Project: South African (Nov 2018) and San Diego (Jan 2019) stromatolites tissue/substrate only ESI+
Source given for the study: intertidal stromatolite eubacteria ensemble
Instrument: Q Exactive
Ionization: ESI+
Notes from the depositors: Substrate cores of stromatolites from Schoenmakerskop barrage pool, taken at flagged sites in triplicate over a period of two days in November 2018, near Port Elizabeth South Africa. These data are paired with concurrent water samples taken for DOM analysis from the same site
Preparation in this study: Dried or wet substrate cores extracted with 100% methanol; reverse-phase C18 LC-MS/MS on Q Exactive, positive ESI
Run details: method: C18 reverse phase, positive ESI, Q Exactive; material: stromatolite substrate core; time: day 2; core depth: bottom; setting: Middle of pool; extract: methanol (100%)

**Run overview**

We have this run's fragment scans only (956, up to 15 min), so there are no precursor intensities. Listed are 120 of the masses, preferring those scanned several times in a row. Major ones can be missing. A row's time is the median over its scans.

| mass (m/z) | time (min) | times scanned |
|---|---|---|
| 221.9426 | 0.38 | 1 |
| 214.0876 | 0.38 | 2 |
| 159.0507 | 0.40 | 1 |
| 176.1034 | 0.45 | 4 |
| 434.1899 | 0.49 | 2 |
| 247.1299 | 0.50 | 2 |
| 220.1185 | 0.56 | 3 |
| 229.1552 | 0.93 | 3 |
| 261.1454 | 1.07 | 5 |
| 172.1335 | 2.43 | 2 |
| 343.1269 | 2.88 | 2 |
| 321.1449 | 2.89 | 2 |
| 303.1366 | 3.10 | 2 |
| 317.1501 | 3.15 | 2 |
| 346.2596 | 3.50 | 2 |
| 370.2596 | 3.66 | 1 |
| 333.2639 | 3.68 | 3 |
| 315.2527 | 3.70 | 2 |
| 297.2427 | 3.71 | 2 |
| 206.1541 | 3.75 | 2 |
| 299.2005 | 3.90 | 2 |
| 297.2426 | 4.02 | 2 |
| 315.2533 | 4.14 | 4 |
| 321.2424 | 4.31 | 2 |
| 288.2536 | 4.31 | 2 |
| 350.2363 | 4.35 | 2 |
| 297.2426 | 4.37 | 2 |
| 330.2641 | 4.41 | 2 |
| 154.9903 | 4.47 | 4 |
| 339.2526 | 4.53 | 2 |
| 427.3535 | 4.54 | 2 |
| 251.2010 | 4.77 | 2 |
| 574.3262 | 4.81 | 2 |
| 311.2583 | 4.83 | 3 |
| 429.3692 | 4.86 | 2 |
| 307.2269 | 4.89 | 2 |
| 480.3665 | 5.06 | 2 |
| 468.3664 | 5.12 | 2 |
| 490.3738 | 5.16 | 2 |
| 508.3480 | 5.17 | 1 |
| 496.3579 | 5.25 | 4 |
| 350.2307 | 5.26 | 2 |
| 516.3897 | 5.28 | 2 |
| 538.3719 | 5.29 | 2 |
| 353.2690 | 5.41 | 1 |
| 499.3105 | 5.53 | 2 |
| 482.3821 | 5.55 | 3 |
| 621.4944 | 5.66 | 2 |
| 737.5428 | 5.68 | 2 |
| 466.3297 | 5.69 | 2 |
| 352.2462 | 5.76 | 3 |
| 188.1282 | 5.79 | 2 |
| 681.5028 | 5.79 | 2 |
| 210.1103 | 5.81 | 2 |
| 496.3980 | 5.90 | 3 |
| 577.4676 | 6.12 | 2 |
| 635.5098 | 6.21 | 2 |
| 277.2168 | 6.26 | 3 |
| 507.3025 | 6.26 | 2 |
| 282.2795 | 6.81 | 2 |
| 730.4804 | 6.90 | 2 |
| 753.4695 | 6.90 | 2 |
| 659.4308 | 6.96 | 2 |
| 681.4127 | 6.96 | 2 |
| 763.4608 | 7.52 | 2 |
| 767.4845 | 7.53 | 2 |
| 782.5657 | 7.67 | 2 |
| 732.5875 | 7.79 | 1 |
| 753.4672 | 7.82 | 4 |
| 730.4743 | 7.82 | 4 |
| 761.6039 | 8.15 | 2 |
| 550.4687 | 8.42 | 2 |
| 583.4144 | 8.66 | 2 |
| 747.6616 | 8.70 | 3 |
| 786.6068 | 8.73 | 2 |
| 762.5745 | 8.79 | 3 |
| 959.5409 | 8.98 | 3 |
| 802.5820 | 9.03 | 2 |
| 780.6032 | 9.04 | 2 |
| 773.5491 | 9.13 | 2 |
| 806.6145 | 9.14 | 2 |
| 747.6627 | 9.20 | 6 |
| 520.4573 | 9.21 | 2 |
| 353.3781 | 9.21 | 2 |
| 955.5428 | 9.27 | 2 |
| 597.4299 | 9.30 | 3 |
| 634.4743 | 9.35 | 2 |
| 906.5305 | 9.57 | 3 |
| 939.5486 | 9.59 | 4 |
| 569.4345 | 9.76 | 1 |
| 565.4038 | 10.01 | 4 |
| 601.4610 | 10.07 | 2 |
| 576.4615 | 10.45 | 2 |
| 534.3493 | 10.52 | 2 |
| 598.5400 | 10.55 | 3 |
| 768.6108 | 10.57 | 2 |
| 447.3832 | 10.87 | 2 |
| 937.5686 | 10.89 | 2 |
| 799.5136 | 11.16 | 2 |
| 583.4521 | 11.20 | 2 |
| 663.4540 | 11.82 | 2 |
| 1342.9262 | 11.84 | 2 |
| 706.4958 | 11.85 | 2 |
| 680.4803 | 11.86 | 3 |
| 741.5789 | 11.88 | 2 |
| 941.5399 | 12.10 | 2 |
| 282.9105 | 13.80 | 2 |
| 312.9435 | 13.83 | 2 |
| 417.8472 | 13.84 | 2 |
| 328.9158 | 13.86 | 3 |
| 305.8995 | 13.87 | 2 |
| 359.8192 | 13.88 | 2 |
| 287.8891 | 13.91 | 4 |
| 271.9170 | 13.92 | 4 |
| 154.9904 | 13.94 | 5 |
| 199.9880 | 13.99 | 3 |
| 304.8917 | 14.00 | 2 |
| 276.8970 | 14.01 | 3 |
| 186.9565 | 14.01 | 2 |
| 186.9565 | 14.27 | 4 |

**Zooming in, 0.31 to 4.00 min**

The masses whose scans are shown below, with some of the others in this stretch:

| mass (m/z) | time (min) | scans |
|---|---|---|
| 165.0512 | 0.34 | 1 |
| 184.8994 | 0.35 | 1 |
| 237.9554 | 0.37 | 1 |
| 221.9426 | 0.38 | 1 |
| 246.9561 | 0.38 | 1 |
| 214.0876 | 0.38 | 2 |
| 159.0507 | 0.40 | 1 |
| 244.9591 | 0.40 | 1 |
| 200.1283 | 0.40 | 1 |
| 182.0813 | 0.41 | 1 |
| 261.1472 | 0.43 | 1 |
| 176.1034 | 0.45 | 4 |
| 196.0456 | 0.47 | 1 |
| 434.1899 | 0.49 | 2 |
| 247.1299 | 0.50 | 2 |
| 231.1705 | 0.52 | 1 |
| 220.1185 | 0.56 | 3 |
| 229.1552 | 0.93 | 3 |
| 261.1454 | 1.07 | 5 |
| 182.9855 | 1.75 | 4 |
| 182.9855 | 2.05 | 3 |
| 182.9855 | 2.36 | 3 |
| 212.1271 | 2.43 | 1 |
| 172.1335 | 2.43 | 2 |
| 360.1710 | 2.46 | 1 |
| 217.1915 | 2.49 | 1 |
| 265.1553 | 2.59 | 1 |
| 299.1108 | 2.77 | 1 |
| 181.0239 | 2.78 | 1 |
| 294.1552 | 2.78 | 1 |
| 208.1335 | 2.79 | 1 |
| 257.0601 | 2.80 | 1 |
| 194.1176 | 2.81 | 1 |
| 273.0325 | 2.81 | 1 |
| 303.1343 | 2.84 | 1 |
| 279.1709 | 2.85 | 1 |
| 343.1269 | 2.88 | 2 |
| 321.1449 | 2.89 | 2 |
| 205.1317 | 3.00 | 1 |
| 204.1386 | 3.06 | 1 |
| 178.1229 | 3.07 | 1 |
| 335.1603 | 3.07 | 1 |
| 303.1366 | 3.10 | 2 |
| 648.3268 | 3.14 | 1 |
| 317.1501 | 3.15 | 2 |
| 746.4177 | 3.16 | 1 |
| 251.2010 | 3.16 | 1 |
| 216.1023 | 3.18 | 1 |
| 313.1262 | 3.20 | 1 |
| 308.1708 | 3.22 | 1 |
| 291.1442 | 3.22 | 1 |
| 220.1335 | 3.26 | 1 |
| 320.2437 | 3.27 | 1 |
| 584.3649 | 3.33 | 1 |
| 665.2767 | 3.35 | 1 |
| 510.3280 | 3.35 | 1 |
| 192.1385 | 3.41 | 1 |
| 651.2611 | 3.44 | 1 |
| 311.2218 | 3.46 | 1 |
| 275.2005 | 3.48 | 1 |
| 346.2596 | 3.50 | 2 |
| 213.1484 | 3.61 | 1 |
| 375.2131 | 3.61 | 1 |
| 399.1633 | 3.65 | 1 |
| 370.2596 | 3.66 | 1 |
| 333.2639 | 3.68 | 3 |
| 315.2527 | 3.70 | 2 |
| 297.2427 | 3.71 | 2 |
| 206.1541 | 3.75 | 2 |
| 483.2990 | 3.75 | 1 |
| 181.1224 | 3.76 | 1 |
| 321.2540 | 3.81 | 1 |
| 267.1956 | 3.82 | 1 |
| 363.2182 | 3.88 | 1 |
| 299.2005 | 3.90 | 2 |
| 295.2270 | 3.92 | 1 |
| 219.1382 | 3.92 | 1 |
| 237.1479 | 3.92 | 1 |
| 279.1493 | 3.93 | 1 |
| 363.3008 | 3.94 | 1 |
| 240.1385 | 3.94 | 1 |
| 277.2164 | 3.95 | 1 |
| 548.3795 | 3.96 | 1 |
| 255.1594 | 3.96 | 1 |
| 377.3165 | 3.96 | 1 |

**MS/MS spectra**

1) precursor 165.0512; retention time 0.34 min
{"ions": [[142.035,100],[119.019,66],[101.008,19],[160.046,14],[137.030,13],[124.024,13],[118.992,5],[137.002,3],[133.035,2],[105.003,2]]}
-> Probably not a sample metabolite as such: magnesium adduct ion, MgC6H9N2O2+. Confidence 0.94.

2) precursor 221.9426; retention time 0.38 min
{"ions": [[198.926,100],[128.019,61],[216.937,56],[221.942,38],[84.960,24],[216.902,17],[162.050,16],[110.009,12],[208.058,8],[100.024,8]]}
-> Likely metal adduct ion. Confidence 0.58.

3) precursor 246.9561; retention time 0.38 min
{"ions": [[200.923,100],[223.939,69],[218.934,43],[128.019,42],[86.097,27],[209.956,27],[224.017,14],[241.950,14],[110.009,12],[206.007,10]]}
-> Likely inorganic or metal-containing ion. Confidence 0.80.

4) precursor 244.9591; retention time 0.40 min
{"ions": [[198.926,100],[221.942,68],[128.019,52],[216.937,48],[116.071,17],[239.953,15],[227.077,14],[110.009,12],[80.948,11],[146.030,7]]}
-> Likely inorganic or metal-containing ion. Confidence 0.80.

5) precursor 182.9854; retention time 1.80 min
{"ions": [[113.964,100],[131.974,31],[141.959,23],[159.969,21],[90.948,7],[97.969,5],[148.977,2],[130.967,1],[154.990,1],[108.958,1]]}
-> Likely inorganic or metal-containing ion. Confidence 0.80.

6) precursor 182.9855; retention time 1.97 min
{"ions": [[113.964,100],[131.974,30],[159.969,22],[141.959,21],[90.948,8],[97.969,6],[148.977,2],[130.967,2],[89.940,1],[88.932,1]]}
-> Likely inorganic or metal-containing ion. Confidence 0.80.

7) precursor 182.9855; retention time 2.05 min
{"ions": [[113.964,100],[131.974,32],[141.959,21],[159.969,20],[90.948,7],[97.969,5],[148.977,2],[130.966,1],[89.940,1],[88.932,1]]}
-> Likely inorganic or metal-containing ion. Confidence 0.80.

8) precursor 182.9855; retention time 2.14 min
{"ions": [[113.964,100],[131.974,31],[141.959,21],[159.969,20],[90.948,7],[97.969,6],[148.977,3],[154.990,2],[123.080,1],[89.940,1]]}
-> Likely inorganic or metal-containing ion. Confidence 0.80.

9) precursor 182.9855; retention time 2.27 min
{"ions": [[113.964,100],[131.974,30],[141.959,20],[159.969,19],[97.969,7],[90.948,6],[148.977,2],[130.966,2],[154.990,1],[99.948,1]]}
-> Likely inorganic or metal-containing ion. Confidence 0.80.

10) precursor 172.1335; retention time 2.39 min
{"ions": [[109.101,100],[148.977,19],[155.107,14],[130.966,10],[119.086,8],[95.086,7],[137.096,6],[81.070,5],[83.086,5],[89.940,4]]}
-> Likely formula C9H14O2 ([M+NH4]+, ion C9H18NO2+). Confidence 0.82.
Fragment ions: m/z 155.107 C9H15O2+ loss of NH3 | m/z 137.096 C9H13O+ loss of H2O + NH3 | m/z 119.086 C9H11+ loss of 2 H2O + NH3 | m/z 109.101 C8H13+ loss of CH5NO2 | m/z 95.086 C7H11+ loss of C2H7NO2 | m/z 83.086 C6H11+ loss of C3H7NO2 | m/z 81.070 C6H9+ loss of C3H9NO2

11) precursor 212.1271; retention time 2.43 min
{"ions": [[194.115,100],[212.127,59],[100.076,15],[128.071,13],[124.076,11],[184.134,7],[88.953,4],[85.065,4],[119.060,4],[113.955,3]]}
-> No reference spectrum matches. No confident formula. Neutral losses: H2O to 194.115. Small ions: 128.071 C6H10NO2+, 124.076 C7H10NO+, 100.076 C5H10NO+.

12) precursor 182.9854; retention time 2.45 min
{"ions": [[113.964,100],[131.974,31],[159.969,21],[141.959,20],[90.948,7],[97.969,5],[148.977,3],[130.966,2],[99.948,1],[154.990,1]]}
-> Likely inorganic or metal-containing ion. Confidence 0.80.

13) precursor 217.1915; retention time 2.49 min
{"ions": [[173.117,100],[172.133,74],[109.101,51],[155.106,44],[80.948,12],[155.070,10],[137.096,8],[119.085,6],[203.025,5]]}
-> Possibly a dimer of the ion at 109.101. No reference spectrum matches. No confident formula. Neutral losses: C2H7N to 172.133. Small ions: 172.133 C9H18NO2+, 109.101 C8H13+.

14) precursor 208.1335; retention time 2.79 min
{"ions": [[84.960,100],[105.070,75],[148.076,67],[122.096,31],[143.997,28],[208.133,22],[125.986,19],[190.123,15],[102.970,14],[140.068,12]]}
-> Ion formula C12H18NO2+; adduct and structure open. Confidence 1.00.
Fragment ions: m/z 208.133 precursor | m/z 190.123 C12H16NO+ loss of H2O | m/z 148.076 C9H10NO+ loss of C3H8O | m/z 122.096 C8H12N+ loss of C4H6O2 | m/z 105.070 C8H9+

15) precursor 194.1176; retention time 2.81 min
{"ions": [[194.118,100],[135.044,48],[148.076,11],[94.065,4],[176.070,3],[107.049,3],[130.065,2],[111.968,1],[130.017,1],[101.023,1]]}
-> [M]+ of C11H16NO2; best candidate, uncertain: (4-carboxyphenyl)methyl-trimethylazanium, C[N+](C)(C)Cc1ccc(C(=O)O)cc1. Confidence 0.52.
Fragment ions: m/z 194.118 precursor | m/z 148.076 C9H10NO+ loss of C2H6O | m/z 135.044 C8H7O2+ loss of C3H9N | m/z 107.049 C7H7O+ loss of C4H9NO | m/z 94.065 C6H8N+
Ranked candidates for C11H16NO2 [M]+: (4-carboxyphenyl)methyl-trimethylazanium, C[N+](C)(C)Cc1ccc(C(=O)O)cc1 0.52 | (3-carboxyphenyl)methyl-trimethylazanium, C[N+](C)(C)Cc1cccc(C(=O)O)c1 0.06 | other 0.42

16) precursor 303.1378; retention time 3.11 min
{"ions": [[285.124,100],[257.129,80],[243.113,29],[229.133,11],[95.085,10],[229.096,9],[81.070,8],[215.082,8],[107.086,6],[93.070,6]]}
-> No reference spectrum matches. No confident formula. Small ions: 107.086 C8H11+, 95.085 C7H11+, 93.070 C7H9+, 81.070 C6H9+.

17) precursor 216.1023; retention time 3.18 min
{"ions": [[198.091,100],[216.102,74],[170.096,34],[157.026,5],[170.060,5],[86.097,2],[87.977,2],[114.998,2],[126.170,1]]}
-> Likely formula C13H13NO2 ([M+H]+, ion C13H14NO2+). Confidence 0.99.
Fragment ions: m/z 216.102 precursor | m/z 198.091 C13H12NO+ loss of H2O | m/z 170.096 C12H12N+ loss of CH2O2 | m/z 170.060 C11H8NO+ loss of C2H6O

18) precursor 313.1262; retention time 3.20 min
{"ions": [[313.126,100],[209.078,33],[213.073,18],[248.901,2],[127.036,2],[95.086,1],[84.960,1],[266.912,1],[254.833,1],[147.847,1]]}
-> [M+Na]+ of C13H22O7; best candidate, uncertain: COC(=O)CC(C)OC(=O)CC(C)OC(=O)CC(C)O. Confidence 0.60.
Fragment ions: m/z 313.126 precursor | m/z 213.073 C8H14NaO5+ | m/z 209.078 C9H14NaO4+ | m/z 127.036 C4H8NaO3+
Ranked candidates for C13H22O7 [M+Na]+: COC(=O)CC(C)OC(=O)CC(C)OC(=O)CC(C)O 0.60 | other 0.40

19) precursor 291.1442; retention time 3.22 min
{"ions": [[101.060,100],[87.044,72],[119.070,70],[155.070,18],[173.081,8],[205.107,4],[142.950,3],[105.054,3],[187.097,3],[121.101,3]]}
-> Elutes with scan 18, and together they fit one molecule, C13H22O7, as [M+Na]+ there and [M+H]+ here. That would make the ion C13H23O7+.
Fragment ions: m/z 173.081 C8H13O4+ | m/z 155.070 C8H11O3+ | m/z 119.070 C5H11O3+ | m/z 101.060 C5H9O2+ | m/z 87.044 C4H7O2+
Ranked candidates for C13H22O7 [M+H]+: COC(=O)CC(C)OC(=O)CC(C)OC(=O)CC(C)O 0.31 | other 0.69

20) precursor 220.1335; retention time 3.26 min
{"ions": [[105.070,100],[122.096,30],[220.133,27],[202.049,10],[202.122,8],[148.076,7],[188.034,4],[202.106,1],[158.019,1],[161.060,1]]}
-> Likely formula C13H17NO2 ([M+H]+, ion C13H18NO2+). Confidence 0.90.
Fragment ions: m/z 220.133 precursor | m/z 202.122 C13H16NO+ loss of H2O | m/z 148.076 C9H10NO+ loss of C4H8O | m/z 122.096 C8H12N+ loss of C5H6O2 | m/z 105.070 C8H9+

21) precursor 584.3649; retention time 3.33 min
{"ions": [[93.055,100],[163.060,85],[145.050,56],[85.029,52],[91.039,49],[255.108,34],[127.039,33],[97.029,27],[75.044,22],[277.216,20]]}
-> Likely formula C27H50O12 ([M+NH4]+, ion C27H54NO12+). Confidence 0.98.
Fragment ions: m/z 277.216 C18H29O2+ | m/z 255.108 C9H19O8+ | m/z 163.060 C6H11O5+ | m/z 145.050 C6H9O4+ | m/z 127.039 C6H7O3+ | m/z 97.029 C5H5O2+ | m/z 93.055 C3H9O3+ | m/z 91.039 C3H7O3+ | m/z 85.029 C4H5O2+ | m/z 75.044 C3H7O2+

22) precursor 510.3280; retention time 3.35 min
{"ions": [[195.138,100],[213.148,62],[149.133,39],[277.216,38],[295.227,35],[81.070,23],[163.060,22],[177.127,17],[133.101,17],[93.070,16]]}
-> Likely formula C24H44O10 ([M+NH4]+, ion C24H48NO10+). Confidence 0.97. Class: Fatty Acyls.
Fragment ions: m/z 277.216 C18H29O2+ | m/z 213.148 C12H21O3+ | m/z 195.138 C12H19O2+ | m/z 177.127 C12H17O+ | m/z 163.060 C6H11O5+ | m/z 149.133 C11H17+ | m/z 133.101 C10H13+ | m/z 93.070 C7H9+ | m/z 81.070 C6H9+

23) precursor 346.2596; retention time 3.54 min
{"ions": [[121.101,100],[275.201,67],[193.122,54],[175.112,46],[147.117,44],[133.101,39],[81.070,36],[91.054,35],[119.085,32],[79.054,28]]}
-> Likely formula C18H32O5 ([M+NH4]+, ion C18H36NO5+). Confidence 0.97.
Fragment ions: m/z 275.201 C18H27O2+ | m/z 175.112 C12H15O+ | m/z 147.117 C11H15+ | m/z 133.101 C10H13+ | m/z 121.101 C9H13+ | m/z 119.085 C9H11+ | m/z 91.054 C7H7+ | m/z 81.070 C6H9+ | m/z 79.054 C6H7+

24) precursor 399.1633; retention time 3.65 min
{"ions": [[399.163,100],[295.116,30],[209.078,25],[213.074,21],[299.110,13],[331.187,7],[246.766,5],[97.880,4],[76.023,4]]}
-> Likely formula C17H28O9 ([M+Na]+, ion C17H28NaO9+). Confidence 0.97. Class: Carboxylic acids and derivatives.
Fragment ions: m/z 399.163 precursor | m/z 299.110 C12H20NaO7+ | m/z 295.116 C13H20NaO6+ | m/z 213.074 C8H14NaO5+ | m/z 209.078 C9H14NaO4+
Ranked candidates for C17H28O9 [M+Na]+: COC(=O)CC(C)OC(=O)CC(C)OC(=O)CC(C)OC(=O)CC(C)O (in silico) 0.20 | other 0.80

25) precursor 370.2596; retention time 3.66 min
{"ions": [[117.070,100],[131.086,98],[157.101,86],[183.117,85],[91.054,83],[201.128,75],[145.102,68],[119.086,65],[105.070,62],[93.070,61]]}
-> Ion formula C20H36NO5+; adduct and structure open. Confidence 1.00.
Fragment ions: m/z 201.128 C14H17O+ | m/z 183.117 C14H15+ | m/z 157.101 C12H13+ | m/z 145.102 C11H13+ | m/z 131.086 C10H11+ | m/z 119.086 C9H11+ | m/z 117.070 C9H9+ | m/z 105.070 C8H9+ | m/z 93.070 C7H9+ | m/z 91.054 C7H7+

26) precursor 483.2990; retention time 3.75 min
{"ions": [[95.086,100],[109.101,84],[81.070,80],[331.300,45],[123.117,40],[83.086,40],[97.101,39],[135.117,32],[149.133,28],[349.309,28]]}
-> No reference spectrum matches. No confident formula. Small ions: 149.133 C11H17+, 135.117 C10H15+, 123.117 C9H15+, 109.101 C8H13+, 97.101 C7H13+, 95.086 C7H11+, 83.086 C6H11+, 81.070 C6H9+.

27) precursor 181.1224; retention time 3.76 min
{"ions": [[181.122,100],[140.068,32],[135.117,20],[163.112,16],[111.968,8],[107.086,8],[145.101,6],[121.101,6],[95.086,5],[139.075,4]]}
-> [M+H]+ of C11H16O2, probably Dihydroactinidiolide, CC1(C)CCCC2(C)OC(=O)C=C12. Confidence 0.83.
Fragment ions: m/z 181.122 precursor | m/z 163.112 C11H15O+ loss of H2O | m/z 145.101 C11H13+ loss of 2 H2O | m/z 139.075 C8H11O2+ loss of C3H6 | m/z 135.117 C10H15+ loss of CH2O2 | m/z 121.101 C9H13+ loss of C2H4O2 | m/z 107.086 C8H11+ loss of C3H6O2 | m/z 95.086 C7H11+ loss of C4H6O2
Ranked candidates for C11H16O2 [M+H]+: Dihydroactinidiolide, CC1(C)CCCC2(C)OC(=O)C=C12 0.83 | other 0.17

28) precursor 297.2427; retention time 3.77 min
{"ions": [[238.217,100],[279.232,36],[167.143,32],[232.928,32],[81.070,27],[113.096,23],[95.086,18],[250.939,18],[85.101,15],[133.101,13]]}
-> Ion formula C18H33O3+; adduct and structure open. Confidence 0.99.
Fragment ions: m/z 279.232 C18H31O2+ loss of H2O | m/z 167.143 C11H19O+ | m/z 133.101 C10H13+ | m/z 113.096 C7H13O+ | m/z 95.086 C7H11+ | m/z 85.101 C6H13+ | m/z 81.070 C6H9+

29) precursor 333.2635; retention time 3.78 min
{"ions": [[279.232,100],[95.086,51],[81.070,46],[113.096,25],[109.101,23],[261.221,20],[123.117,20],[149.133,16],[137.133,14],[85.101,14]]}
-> Level 3: related to FA 18:1;O2, with +H2O (+18.0106 Da). Ion formula C18H37O5+. Probably water added: a hydrated form, or a less dehydrated ion of the same compound; the site is not known. The formula is firmer than the structure.
Fragment ions: m/z 279.232 C18H31O2+ loss of 3 H2O | m/z 261.221 C18H29O+ | m/z 149.133 C11H17+ | m/z 137.133 C10H17+ | m/z 123.117 C9H15+ | m/z 113.096 C7H13O+ | m/z 109.101 C8H13+ | m/z 95.086 C7H11+ | m/z 85.101 C6H13+ | m/z 81.070 C6H9+

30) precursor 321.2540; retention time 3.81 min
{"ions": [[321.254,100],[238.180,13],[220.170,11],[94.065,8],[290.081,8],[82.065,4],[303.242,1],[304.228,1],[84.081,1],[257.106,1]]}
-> Tentative composition C19H33N2O2+. Confidence 0.72.
Fragment ions: m/z 321.254 precursor | m/z 304.228 C19H30NO2+ loss of NH3 | m/z 238.180 C14H24NO2+ loss of C5H9N | m/z 220.170 C14H22NO+ | m/z 94.065 C6H8N+ | m/z 84.081 C5H10N+ | m/z 82.065 C5H8N+

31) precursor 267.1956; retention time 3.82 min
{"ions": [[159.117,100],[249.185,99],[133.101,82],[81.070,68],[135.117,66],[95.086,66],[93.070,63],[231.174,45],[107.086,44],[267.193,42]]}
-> Ion formula C16H27O3+; adduct and structure open. Confidence 0.99.
Fragment ions: m/z 267.193 precursor | m/z 249.185 C16H25O2+ loss of H2O | m/z 231.174 C16H23O+ loss of 2 H2O | m/z 135.117 C10H15+ | m/z 133.101 C10H13+ | m/z 107.086 C8H11+ | m/z 95.086 C7H11+ | m/z 93.070 C7H9+ | m/z 81.070 C6H9+

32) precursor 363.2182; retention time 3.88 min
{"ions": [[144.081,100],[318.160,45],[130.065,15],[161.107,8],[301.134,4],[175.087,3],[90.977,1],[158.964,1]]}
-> Tentative composition C22H27N4O+. Confidence 0.58.
Fragment ions: m/z 318.160 C20H20N3O+ loss of C2H7N | m/z 161.107 C10H13N2+ | m/z 144.081 C10H10N+ | m/z 130.065 C9H8N+

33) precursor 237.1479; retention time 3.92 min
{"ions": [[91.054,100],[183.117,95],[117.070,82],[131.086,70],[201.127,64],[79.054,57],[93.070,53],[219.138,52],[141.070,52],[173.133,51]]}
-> Ion formula C14H21O3+; adduct and structure open. Confidence 1.00.
Fragment ions: m/z 219.138 C14H19O2+ loss of H2O | m/z 201.127 C14H17O+ loss of 2 H2O | m/z 183.117 C14H15+ loss of 3 H2O | m/z 173.133 C13H17+ loss of CH2O2 + H2O | m/z 141.070 C11H9+ | m/z 131.086 C10H11+ | m/z 117.070 C9H9+ | m/z 93.070 C7H9+ | m/z 91.054 C7H7+ | m/z 79.054 C6H7+

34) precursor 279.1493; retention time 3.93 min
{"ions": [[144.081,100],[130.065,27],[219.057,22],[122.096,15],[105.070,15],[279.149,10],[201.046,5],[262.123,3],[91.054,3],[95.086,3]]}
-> C18H19N2O+ fits the precursor's mass; [M+H]+ of C18H18N2O. Structure not assigned.
Fragment ions: m/z 279.149 precursor | m/z 144.081 C10H10N+ | m/z 130.065 C9H8N+ | m/z 122.096 C8H12N+ | m/z 105.070 C8H9+

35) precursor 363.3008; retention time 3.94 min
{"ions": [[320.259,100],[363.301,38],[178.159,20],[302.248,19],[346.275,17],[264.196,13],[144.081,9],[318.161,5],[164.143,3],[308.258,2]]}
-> Tentative composition C22H39N2O2+. Confidence 0.81.
Fragment ions: m/z 363.301 precursor | m/z 346.275 C22H36NO2+ loss of NH3 | m/z 320.259 C20H34NO2+ loss of C2H5N | m/z 302.248 C20H32NO+ loss of C2H7NO | m/z 264.196 C16H26NO2+ loss of C6H13N | m/z 178.159 C12H20N+ | m/z 144.081 C10H10N+

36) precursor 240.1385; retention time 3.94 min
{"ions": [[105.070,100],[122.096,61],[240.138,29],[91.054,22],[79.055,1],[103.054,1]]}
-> [M+H]+ of C16H17NO, probably 2-phenyl-N-(2-phenylethyl)acetamide, O=C(Cc1ccccc1)NCCc1ccccc1. Confidence 0.72. Class: Benzene and substituted derivatives.
Fragment ions: m/z 240.138 precursor | m/z 122.096 C8H12N+ from *NCCc1ccccc1 | m/z 105.070 C8H9+ from *CCc1ccccc1 | m/z 91.054 C7H7+ benzyl/tropylium
Ranked candidates for C16H17NO [M+H]+: 2-phenyl-N-(2-phenylethyl)acetamide, O=C(Cc1ccccc1)NCCc1ccccc1 0.72 | other 0.28

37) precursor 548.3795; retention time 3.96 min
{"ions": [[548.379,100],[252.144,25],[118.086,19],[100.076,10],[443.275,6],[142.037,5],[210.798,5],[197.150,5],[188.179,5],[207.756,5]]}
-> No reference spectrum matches. No confident formula. Small ions: 118.086 C5H12NO2+, 100.076 C5H10NO+.

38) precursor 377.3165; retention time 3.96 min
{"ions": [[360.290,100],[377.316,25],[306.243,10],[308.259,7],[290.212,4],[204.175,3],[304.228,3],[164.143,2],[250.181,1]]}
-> Ion formula C23H41N2O2+; adduct and structure open. Confidence 1.00.
Fragment ions: m/z 377.316 precursor | m/z 360.290 C23H38NO2+ loss of NH3 | m/z 308.259 C19H34NO2+ loss of C4H7N | m/z 306.243 C19H32NO2+ loss of C4H9N | m/z 290.212 C18H28NO2+ loss of C5H13N

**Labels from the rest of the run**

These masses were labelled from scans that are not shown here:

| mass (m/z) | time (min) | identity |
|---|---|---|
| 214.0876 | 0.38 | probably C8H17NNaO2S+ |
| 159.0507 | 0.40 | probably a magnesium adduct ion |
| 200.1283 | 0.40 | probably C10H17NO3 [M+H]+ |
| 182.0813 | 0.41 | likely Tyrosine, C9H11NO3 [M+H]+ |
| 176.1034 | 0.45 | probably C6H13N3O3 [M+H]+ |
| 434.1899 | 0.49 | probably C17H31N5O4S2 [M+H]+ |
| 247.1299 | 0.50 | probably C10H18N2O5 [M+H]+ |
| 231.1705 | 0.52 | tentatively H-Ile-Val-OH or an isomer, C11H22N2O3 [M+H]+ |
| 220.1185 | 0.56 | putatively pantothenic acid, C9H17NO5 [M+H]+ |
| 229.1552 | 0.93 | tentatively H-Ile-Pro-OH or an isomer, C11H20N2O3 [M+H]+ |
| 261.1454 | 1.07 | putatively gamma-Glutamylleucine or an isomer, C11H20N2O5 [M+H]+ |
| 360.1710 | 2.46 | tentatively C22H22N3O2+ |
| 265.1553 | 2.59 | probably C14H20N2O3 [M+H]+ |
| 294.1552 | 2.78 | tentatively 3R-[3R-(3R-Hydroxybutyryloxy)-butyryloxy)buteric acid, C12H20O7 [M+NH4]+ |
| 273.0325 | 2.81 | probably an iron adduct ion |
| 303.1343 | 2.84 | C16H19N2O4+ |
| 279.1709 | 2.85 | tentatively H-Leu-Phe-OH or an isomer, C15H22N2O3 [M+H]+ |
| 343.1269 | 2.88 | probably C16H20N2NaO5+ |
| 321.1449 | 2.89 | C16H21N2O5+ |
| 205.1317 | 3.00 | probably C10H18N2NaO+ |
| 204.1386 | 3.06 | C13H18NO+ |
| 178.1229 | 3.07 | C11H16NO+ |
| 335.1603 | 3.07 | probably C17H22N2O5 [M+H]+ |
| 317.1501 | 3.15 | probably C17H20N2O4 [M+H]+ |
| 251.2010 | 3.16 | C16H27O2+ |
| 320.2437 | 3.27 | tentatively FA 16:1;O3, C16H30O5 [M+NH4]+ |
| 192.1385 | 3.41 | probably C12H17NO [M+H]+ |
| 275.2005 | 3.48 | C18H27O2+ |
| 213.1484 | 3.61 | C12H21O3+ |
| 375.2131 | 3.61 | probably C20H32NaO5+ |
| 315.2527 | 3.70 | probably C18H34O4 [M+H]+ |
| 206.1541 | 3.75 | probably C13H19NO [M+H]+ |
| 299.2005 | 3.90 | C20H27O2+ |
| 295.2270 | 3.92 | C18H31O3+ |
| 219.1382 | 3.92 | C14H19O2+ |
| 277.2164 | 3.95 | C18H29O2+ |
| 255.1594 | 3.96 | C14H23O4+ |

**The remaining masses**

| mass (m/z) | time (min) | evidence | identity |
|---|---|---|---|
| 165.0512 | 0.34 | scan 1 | probably a magnesium adduct ion |
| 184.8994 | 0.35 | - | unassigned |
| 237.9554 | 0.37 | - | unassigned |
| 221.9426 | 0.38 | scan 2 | probably a metal adduct ion |
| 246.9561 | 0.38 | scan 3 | probably an inorganic or metal-containing ion |
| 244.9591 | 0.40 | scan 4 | probably an inorganic or metal-containing ion |
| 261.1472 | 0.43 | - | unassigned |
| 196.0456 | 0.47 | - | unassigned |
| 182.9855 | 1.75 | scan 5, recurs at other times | probably an inorganic or metal-containing ion (perhaps background, or a peak's tail) |
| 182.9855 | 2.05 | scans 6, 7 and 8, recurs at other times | probably an inorganic or metal-containing ion (perhaps background, or a peak's tail) |
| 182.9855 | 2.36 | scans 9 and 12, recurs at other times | probably an inorganic or metal-containing ion (perhaps background, or a peak's tail) |
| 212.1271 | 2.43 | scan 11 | unassigned |
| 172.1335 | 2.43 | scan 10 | probably C9H14O2 [M+NH4]+ |
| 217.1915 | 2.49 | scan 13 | unassigned |
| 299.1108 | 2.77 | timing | probably [M+Na]+ of the molecule that gives 294.1552 (C12H20O7) |
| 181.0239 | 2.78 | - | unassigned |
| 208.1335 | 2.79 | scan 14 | C12H18NO2+ |
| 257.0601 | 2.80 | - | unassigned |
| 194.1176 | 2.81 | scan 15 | tentatively (4-carboxyphenyl)methyl-trimethylazanium, C11H16NO2 [M]+, usually a lab contaminant |
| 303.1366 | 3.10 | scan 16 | unassigned |
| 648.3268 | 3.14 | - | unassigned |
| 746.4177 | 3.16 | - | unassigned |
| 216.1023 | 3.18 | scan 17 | probably C13H13NO2 [M+H]+ |
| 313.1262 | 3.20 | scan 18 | tentatively COC(=O)CC(C)OC(=O)CC(C)OC(=O)CC(C)O, C13H22O7 [M+Na]+ |
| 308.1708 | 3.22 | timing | probably [M+NH4]+ of the molecule that gives 313.1262 (tentatively COC(=O)CC(C)OC(=O)CC(C)OC(=O)CC(C)O) |
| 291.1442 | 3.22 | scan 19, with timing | probably [M+H]+ of the molecule that gives 313.1262 (tentatively COC(=O)CC(C)OC(=O)CC(C)OC(=O)CC(C)O) |
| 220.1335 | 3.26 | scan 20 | probably C13H17NO2 [M+H]+ |
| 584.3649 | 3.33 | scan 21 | probably C27H50O12 [M+NH4]+ |
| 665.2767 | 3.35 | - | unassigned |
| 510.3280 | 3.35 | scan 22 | probably C24H44O10 [M+NH4]+ |
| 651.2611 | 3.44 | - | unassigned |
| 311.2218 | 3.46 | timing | probably [M+H-H2O]+ of the molecule that gives 346.2596 (C18H32O5) |
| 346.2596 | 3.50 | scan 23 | probably C18H32O5 [M+NH4]+ |
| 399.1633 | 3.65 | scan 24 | probably C17H28O9 [M+Na]+ |
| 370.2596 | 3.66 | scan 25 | C20H36NO5+ |
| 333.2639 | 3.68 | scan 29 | C18H37O5+ |
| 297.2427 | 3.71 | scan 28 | C18H33O3+ |
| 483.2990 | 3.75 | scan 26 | unassigned |
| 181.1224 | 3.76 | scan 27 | likely Dihydroactinidiolide, C11H16O2 [M+H]+ |
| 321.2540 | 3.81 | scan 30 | tentatively C19H33N2O2+ |
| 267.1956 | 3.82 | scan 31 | C16H27O3+ |
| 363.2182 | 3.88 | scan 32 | tentatively C22H27N4O+ |
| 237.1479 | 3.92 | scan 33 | C14H21O3+ |
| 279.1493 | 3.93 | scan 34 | probably C18H18N2O [M+H]+ |
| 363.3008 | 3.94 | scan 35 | tentatively C22H39N2O2+ |
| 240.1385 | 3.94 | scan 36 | likely 2-phenyl-N-(2-phenylethyl)acetamide, C16H17NO [M+H]+ |
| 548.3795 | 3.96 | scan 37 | unassigned |
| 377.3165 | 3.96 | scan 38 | C23H41N2O2+ |

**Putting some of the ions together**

- At 2.78 min, 2 masses probably come from one molecule, tentatively 3R-[3R-(3R-Hydroxybutyryloxy)-butyryloxy)buteric acid (C12H20O7): 294.1552 [M+NH4]+ and 299.1108 [M+Na]+.
- At 3.20 min, 3 masses probably come from one molecule, tentatively COC(=O)CC(C)OC(=O)CC(C)OC(=O)CC(C)O (C13H22O7): 313.1262 [M+Na]+, 291.1442 [M+H]+ and 308.1708 [M+NH4]+.
- At 3.50 min, 2 masses probably come from one molecule, C18H32O5: 346.2596 [M+NH4]+ and 311.2218 [M+H-H2O]+.